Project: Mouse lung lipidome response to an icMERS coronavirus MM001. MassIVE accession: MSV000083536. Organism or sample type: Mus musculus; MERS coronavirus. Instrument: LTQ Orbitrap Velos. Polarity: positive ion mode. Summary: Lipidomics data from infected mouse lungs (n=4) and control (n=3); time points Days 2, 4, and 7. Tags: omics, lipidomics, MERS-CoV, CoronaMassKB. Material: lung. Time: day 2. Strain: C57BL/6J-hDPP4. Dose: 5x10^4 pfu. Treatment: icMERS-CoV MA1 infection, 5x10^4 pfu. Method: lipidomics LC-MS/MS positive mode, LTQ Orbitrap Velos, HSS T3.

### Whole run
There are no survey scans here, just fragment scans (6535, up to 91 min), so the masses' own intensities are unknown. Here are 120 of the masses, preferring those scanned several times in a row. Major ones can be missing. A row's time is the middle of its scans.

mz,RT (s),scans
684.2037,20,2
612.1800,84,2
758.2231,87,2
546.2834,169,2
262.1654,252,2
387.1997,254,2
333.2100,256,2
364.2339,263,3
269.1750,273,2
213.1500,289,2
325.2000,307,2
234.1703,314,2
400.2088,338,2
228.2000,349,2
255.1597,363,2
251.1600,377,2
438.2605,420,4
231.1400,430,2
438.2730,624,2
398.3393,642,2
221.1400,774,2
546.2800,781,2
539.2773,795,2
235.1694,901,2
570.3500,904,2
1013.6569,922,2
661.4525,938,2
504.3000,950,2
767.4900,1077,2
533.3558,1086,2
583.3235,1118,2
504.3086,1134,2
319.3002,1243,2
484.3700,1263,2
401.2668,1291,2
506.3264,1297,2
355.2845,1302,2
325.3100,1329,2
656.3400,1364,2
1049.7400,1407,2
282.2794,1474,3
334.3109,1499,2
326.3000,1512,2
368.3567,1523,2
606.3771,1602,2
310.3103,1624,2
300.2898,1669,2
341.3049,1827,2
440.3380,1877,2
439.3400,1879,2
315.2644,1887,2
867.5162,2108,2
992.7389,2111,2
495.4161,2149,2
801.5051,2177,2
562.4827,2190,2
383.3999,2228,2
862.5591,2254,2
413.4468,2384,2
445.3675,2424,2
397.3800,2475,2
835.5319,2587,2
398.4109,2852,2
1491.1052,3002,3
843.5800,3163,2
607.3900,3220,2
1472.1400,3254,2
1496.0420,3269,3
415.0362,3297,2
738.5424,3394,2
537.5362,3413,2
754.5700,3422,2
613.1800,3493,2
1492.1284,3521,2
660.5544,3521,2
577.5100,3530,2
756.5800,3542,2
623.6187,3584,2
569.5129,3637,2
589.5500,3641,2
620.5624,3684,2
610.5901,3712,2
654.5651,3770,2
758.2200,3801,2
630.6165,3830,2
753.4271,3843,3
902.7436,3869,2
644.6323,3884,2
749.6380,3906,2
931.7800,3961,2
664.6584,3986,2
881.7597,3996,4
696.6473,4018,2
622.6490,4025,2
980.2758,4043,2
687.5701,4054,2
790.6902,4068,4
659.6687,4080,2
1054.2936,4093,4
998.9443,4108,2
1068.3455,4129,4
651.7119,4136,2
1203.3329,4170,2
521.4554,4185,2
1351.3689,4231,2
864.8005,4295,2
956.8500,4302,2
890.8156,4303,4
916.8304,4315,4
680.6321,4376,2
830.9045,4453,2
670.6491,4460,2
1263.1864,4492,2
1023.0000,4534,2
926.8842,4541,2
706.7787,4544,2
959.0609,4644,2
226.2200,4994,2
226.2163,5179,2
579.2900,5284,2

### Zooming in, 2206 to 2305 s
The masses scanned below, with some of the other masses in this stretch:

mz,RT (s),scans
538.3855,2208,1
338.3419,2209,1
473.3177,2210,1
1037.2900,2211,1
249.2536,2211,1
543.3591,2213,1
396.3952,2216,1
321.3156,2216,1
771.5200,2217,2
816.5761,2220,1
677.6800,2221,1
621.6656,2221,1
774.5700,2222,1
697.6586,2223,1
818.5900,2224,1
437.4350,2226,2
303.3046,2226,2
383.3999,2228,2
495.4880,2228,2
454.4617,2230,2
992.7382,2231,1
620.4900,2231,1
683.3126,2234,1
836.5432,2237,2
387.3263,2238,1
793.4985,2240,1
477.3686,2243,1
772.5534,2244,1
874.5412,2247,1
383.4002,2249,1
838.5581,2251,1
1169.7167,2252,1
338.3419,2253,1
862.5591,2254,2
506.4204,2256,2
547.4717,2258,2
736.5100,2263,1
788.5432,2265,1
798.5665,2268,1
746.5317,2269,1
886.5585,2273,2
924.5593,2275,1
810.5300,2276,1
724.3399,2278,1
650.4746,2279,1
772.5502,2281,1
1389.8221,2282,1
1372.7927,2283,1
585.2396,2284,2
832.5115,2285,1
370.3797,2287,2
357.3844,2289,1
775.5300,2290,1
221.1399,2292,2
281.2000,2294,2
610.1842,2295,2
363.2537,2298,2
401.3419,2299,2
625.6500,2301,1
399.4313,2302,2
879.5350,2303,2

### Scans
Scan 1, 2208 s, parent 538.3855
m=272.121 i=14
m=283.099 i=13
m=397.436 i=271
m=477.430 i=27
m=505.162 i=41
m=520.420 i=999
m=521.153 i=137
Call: Best ion formula, uncertain: C27H57NO7P+. Some main peaks are unassigned, so the spectrum may be mixed.

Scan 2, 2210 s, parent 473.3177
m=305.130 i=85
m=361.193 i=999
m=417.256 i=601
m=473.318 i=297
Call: Ion C29H46O3P+, likely [M+H]+ of C29H45O3P; structure open. Class: Benzene and substituted derivatives.
Peak assignments: 305.130: C17H22O3P+; 361.193: C21H30O3P+; 417.256: C25H38O3P+ (C4H8 lost); 473.318: C29H46O3P+ (precursor)

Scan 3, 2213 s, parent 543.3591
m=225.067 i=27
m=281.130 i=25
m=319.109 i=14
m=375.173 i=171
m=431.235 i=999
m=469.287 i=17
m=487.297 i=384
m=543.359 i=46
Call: Ion C33H52O4P+, likely [M+H]+ of C33H51O4P; structure open.
Ranked candidates for C33H51O4P [M+H]+: CCC(C)OP1(=O)Oc2c(cc(C(C)(C)C)cc2C(C)(C)C)Cc2cc(C(C)(C)C)cc(C(C)(C)C)c2O1: 14%; none of these: 86%
Peak assignments: 375.173: C21H28O4P+; 431.235: C25H36O4P+; 487.297: C29H44O4P+ (C4H8 lost); 543.359: C33H52O4P+ (precursor)

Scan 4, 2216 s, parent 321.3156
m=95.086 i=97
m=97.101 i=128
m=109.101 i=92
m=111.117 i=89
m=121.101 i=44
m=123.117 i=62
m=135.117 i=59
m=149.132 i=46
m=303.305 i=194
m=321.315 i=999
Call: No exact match. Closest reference: Lactobacillic acid, CCCCCCC1CC1CCCCCCCCCC(=O)O ([M+H-H2O]+ 279.2682), shifted by +42.0470 (+C3H6). That gives C22H41O+.
Peak assignments: 95.086: C7H11+; 97.101: C7H13+; 109.101: C8H13+; 111.117: C8H15+; 121.101: C9H13+; 123.117: C9H15+; 135.117: C10H15+; 149.132: C11H17+; 303.305: C22H39+ (H2O lost); 321.315: C22H41O+ (precursor)

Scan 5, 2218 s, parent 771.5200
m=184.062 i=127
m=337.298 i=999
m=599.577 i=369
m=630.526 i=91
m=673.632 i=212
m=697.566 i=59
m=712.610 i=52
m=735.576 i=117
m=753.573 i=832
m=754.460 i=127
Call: Composition C42H76O10P+; not identified further. A better scan would help confirm this. Some main peaks are unassigned, so the spectrum may be mixed.

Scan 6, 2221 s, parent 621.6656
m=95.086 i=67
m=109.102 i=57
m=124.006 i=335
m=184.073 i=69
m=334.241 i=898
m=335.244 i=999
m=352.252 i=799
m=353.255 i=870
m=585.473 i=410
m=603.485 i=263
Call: Low-mass fragments fit 109.102 C8H13+, 95.086 C7H11+.

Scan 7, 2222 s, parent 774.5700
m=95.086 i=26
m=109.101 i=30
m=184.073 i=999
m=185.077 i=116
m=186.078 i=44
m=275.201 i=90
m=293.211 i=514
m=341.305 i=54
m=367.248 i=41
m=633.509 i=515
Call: Ion C42H81NO9P+, likely [M+H]+ of C42H80NO9P; structure open. Class: Glycerophospholipids.
Peak assignments: 184.073: C5H15NO4P+; 275.201: C18H27O2+; 293.211: C18H29O3+; 341.305: C21H41O3+; 367.248: C21H35O5+; 633.509: C39H69O6+

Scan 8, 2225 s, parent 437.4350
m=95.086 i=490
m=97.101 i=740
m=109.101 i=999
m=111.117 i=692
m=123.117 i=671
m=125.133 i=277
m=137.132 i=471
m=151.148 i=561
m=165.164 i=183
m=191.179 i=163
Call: Ion C29H57O2+, likely [M+H]+ of C29H56O2; structure open.
Peak assignments: 95.086: C7H11+; 97.101: C7H13+; 109.101: C8H13+; 111.117: C8H15+; 123.117: C9H15+; 125.133: C9H17+; 137.132: C10H17+; 151.148: C11H19+; 165.164: C12H21+; 191.179: C14H23+

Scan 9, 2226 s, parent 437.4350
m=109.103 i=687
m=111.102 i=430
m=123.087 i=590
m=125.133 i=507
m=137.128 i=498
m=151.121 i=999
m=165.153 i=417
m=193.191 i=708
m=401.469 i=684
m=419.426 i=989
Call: Best ion formula, uncertain: C29H57O2+. Some main peaks are unassigned, so the spectrum may be mixed.

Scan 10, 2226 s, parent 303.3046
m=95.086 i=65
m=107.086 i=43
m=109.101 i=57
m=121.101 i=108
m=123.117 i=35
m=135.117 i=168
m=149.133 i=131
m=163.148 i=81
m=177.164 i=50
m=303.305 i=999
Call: Composition C22H39+; not identified further.
Ranked candidates for C22H38 [M+H]+: CCC=CCC=CCC=CCC=CCCCCCCCCC (in silico): 11%; none of these: 89%
Peak assignments: 95.086: C7H11+; 107.086: C8H11+; 109.101: C8H13+; 121.101: C9H13+; 123.117: C9H15+; 135.117: C10H15+; 149.133: C11H17+; 163.148: C12H19+; 177.164: C13H21+; 303.305: C22H39+ (precursor)

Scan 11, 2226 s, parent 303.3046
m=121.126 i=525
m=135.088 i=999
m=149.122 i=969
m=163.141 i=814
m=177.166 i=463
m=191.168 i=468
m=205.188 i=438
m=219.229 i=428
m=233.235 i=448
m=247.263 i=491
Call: Composition C22H39+; not identified further. A better scan would help confirm this. Some main peaks are unassigned, so the spectrum may be mixed.

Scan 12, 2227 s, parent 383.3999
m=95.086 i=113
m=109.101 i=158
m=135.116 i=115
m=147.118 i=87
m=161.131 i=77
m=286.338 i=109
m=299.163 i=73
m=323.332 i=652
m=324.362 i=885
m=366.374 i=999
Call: Ion C24H51N2O+, likely [M+H]+ of C24H50N2O; structure open.
Peak assignments: 95.086: C7H11+; 109.101: C8H13+; 135.116: C10H15+; 147.118: C11H15+; 161.131: C12H17+; 323.332: C22H43O+ (C2H8N2 lost); 324.362: C22H46N+ (C2H5NO lost); 366.374: C24H48NO+ (NH3 lost)

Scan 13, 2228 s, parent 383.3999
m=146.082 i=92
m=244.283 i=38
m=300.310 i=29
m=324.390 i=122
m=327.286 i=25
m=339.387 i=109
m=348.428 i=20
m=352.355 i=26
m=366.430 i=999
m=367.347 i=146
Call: Composition C24H51N2O+; not identified further. A better scan would help confirm this. Some main peaks are unassigned, so the spectrum may be mixed.

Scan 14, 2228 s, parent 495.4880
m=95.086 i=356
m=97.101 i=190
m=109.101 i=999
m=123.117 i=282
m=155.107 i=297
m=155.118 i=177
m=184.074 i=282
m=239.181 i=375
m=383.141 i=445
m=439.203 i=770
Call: Best ion formula, uncertain: C31H63N2O2+. Another ion of the same compound would help confirm this.
Peak assignments: 95.086: C7H11+; 97.101: C7H13+; 109.101: C8H13+; 123.117: C9H15+; 155.107: C9H15O2+; 155.118: C8H15N2O+

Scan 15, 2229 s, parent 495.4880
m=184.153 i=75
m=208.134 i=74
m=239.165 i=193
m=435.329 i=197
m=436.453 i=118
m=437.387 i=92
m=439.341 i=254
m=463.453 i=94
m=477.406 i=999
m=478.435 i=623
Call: Composition C31H63N2O2+; not identified further. A better scan would help confirm this. Some main peaks are unassigned, so the spectrum may be mixed.

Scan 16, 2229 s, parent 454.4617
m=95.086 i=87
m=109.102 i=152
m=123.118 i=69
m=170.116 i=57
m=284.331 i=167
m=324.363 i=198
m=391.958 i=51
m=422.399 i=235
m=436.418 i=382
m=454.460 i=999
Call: Best ion formula, uncertain: C29H60NO2+. A better scan would help confirm this.

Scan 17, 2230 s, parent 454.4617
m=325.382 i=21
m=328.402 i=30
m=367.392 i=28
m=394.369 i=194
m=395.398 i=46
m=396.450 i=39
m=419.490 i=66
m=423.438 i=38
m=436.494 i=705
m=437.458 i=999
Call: Best ion formula, uncertain: C29H60NO2+.

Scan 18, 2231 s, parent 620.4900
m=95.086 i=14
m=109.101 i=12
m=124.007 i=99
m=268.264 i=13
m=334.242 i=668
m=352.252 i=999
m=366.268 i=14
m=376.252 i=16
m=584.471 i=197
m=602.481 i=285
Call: Tentatively Sulfobacin A, CC(C)CCCCCCCCCCCC(O)CC(=O)NC(CS(=O)(=O)O)C(O)CCCCCCCCCCCC(C)C or a related isomer (C34H69NO6S, [M+H]+). Class: Fatty Acyls.
Peak assignments: 124.007: C2H6NO3S+; 334.242: C17H36NO3S+; 352.252: C17H38NO4S+; 584.471: C34H66NO4S+ (2 H2O lost); 602.481: C34H68NO5S+ (H2O lost)

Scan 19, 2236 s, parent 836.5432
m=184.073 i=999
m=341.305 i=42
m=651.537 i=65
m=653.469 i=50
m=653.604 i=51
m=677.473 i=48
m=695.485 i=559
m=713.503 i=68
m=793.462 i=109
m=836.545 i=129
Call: Probably PS 40:6, C46H78NO10P, as [M+H]+.
Peak assignments: 184.073: C5H15NO4P+; 341.305: C21H41O3+; 653.469: C41H66O4P+; 836.545: C46H79NO10P+ (precursor)

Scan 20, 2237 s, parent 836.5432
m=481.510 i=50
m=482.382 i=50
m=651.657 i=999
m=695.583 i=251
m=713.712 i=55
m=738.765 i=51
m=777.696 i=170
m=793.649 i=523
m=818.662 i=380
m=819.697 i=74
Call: Composition C46H79NO10P+; not identified further. A better scan would help confirm this. Some main peaks are unassigned, so the spectrum may be mixed.

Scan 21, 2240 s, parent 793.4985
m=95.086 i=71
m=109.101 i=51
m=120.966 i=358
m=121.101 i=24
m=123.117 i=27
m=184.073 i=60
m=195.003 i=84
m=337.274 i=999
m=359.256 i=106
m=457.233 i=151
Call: Ion C42H75NaO10P+, likely [M+Na]+ of C42H75O10P; structure open.
Peak assignments: 95.086: C7H11+; 109.101: C8H13+; 195.003: C3H9NaO6P+

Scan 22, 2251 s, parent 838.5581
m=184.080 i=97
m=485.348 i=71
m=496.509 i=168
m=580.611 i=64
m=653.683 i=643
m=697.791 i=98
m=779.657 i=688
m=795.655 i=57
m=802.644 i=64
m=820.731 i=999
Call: Best ion formula, uncertain: C46H81NO10P+. Some main peaks are unassigned, so the spectrum may be mixed.

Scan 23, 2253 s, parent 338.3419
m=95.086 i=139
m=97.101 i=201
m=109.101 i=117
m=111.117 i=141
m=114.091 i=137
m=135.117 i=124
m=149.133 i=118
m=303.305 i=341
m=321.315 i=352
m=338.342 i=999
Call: Ion C22H44NO+, likely [M+H]+ of C22H43NO; structure open. Class: Fatty Acyls.
Peak assignments: 95.086: C7H11+; 97.101: C7H13+; 109.101: C8H13+; 111.117: C8H15+; 114.091: C6H12NO+; 135.117: C10H15+; 149.133: C11H17+; 303.305: C22H39+ (H2O + NH3 lost); 321.315: C22H41O+ (NH3 lost); 338.342: C22H44NO+ (precursor)

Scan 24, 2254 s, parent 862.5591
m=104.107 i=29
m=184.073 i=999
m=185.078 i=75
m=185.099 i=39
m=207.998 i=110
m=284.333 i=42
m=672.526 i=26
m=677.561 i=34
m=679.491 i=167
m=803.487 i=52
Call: Best ion formula, uncertain: C48H81NO10P+.
Peak assignments: 184.073: C5H15NO4P+; 284.333: C19H42N+; 803.487: C45H72O10P+ (C3H9N lost)

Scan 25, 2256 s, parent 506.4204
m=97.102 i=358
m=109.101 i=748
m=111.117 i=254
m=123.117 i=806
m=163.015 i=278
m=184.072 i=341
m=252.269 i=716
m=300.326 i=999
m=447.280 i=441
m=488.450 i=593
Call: Low-mass fragments fit 123.117 C9H15+, 111.117 C8H15+, 109.101 C8H13+, 97.102 C7H13+. Candidate ion formulas, none certain: C31H56NO4+ 0.37.

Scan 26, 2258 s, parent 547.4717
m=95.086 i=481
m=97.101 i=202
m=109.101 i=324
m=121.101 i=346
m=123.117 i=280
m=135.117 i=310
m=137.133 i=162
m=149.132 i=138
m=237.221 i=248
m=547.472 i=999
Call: Ion C35H63O4+, likely [M+H-H2O]+ of C35H64O5; structure open.
Peak assignments: 95.086: C7H11+; 97.101: C7H13+; 109.101: C8H13+; 121.101: C9H13+; 123.117: C9H15+; 135.117: C10H15+; 137.133: C10H17+; 149.132: C11H17+; 237.221: C16H29O+; 547.472: C35H63O4+ (precursor)

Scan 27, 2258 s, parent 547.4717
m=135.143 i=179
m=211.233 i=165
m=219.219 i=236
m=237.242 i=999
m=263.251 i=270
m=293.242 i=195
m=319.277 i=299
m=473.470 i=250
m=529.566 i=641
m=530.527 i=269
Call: Composition C35H63O4+; not identified further. A better scan would help confirm this.

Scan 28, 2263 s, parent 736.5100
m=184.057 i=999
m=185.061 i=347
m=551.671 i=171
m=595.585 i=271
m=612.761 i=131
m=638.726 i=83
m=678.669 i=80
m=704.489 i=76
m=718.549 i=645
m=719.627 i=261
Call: Best ion formula, uncertain: C38H75NO10P+.

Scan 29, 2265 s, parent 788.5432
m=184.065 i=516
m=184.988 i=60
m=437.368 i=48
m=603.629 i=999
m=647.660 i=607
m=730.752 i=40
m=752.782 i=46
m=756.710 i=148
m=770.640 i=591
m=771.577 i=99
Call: Best ion formula, uncertain: C42H79NO10P+. Some main peaks are unassigned, so the spectrum may be mixed.

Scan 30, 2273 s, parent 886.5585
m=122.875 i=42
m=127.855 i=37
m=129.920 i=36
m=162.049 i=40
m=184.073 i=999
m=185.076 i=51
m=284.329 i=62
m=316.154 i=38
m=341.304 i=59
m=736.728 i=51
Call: Best ion formula, uncertain: C50H81NO10P+.
Peak assignments: 184.073: C5H15NO4P+; 341.304: C21H41O3+

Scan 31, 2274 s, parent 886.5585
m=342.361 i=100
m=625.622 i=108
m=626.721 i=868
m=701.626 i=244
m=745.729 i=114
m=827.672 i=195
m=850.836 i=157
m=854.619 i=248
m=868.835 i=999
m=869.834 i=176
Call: Best ion formula, uncertain: C50H81NO10P+. A better scan would help confirm this.

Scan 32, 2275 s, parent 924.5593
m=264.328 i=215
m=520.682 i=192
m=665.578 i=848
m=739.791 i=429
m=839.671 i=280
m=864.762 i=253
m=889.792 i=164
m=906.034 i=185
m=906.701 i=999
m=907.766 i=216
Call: Best ion formula, uncertain: C49H83NO13P+. Some main peaks are unassigned, so the spectrum may be mixed.

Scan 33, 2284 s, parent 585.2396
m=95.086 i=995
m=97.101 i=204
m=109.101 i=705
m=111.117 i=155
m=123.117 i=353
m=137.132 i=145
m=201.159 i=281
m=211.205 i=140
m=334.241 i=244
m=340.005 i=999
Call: Low-mass fragments fit 137.132 C10H17+, 123.117 C9H15+, 111.117 C8H15+, 109.101 C8H13+, 97.101 C7H13+, 95.086 C7H11+.

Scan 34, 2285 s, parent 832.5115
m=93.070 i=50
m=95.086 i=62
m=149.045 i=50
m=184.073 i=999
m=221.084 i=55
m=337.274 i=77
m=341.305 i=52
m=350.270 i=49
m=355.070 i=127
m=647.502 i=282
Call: [M+H]+ of PS 40:8, C46H74NO10P.
Peak assignments: 93.070: C7H9+; 95.086: C7H11+; 149.045: C5H9O5+; 184.073: C5H15NO4P+; 337.274: C21H37O3+; 341.305: C21H41O3+; 350.270: C21H36NO3+

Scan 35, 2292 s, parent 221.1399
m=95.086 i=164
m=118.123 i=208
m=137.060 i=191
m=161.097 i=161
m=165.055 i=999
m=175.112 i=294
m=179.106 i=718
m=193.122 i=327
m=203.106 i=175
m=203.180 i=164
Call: Low-mass fragments fit 118.123 C6H16NO+.

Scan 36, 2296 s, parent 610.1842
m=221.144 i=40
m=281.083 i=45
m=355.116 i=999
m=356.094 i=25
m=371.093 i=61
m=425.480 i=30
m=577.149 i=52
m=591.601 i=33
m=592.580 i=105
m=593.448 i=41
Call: Likely siloxane background ion. A better scan would help confirm this.

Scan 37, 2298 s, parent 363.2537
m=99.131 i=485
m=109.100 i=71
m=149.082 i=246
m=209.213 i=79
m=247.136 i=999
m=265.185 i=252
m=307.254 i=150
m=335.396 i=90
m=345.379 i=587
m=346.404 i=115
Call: Best ion formula, uncertain: C22H35O4+. Some main peaks are unassigned, so the spectrum may be mixed.

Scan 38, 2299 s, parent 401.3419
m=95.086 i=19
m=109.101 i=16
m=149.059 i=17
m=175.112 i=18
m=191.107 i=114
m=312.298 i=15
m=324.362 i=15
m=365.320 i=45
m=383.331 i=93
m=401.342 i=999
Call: Composition C27H45O2+; not identified further.
Peak assignments: 95.086: C7H11+; 109.101: C8H13+; 149.059: C9H9O2+; 175.112: C12H15O+; 191.107: C12H15O2+; 365.320: C27H41+ (2 H2O lost); 383.331: C27H43O+ (H2O lost); 401.342: C27H45O2+ (precursor)

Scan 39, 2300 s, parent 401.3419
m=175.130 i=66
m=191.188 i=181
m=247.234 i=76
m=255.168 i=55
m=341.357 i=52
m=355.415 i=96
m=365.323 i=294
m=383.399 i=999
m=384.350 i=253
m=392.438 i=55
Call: Composition C27H45O2+; not identified further. A better scan would help confirm this. Some main peaks are unassigned, so the spectrum may be mixed.

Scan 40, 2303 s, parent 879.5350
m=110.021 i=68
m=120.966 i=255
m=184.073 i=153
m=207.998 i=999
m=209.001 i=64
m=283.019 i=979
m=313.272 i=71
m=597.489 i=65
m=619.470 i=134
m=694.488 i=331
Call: Best ion formula, uncertain: C46H81NaO12P+.
Peak assignments: 283.019: C6H13NaO9P+; 313.272: C19H37O3+

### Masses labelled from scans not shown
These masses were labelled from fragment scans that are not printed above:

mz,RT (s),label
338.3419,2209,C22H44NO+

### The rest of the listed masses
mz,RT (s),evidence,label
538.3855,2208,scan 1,tentatively C27H57NO7P+ (the spectrum may be mixed)
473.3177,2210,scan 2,probably C29H45O3P [M+H]+
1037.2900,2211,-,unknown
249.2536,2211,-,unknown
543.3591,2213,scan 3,probably C33H51O4P [M+H]+
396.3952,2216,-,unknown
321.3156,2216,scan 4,C22H41O+
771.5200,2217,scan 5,probably C42H76O10P+ (the spectrum may be mixed)
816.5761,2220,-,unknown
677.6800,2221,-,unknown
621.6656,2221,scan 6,unknown
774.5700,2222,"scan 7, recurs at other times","probably C42H80NO9P [M+H]+ (perhaps background, or a peak's tail)"
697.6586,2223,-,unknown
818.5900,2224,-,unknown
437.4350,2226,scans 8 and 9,probably C29H56O2 [M+H]+
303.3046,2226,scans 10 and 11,C22H39+
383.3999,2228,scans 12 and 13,probably C24H50N2O [M+H]+
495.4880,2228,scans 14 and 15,tentatively C31H63N2O2+
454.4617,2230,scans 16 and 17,tentatively C29H60NO2+
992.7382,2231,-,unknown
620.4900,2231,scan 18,"tentatively Sulfobacin A or an isomer, C34H69NO6S [M+H]+"
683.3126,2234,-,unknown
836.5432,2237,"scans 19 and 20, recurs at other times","likely PS 40:6, C46H78NO10P [M+H]+ (perhaps background, or a peak's tail)"
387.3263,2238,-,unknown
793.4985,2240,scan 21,probably C42H75O10P [M+Na]+
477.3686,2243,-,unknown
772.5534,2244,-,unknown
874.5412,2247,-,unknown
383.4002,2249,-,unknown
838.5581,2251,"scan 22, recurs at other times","tentatively C46H81NO10P+ (the spectrum may be mixed) (perhaps background, or a peak's tail)"
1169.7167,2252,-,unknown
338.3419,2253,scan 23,probably C22H43NO [M+H]+
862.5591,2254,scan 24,tentatively C48H81NO10P+
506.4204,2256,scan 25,unknown
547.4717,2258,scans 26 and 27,probably C35H64O5 [M+H-H2O]+
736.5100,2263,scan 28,tentatively C38H75NO10P+
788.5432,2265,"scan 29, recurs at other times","tentatively C42H79NO10P+ (the spectrum may be mixed) (perhaps background, or a peak's tail)"
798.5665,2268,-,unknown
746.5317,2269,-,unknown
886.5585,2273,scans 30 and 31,tentatively C50H81NO10P+
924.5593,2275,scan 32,tentatively C49H83NO13P+ (the spectrum may be mixed)
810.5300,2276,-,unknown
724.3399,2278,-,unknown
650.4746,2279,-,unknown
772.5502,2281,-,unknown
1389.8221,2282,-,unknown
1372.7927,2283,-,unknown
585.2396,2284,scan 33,unknown
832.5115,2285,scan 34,"PS 40:8, C46H74NO10P [M+H]+"
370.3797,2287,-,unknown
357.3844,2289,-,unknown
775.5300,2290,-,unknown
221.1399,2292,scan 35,unknown
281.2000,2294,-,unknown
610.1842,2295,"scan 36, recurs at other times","probably a siloxane background ion (perhaps background, or a peak's tail)"
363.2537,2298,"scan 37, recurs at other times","tentatively C22H35O4+ (the spectrum may be mixed) (perhaps background, or a peak's tail)"
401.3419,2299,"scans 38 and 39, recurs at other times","C27H45O2+ (perhaps background, or a peak's tail)"
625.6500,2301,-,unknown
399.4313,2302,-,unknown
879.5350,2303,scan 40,tentatively C46H81NaO12P+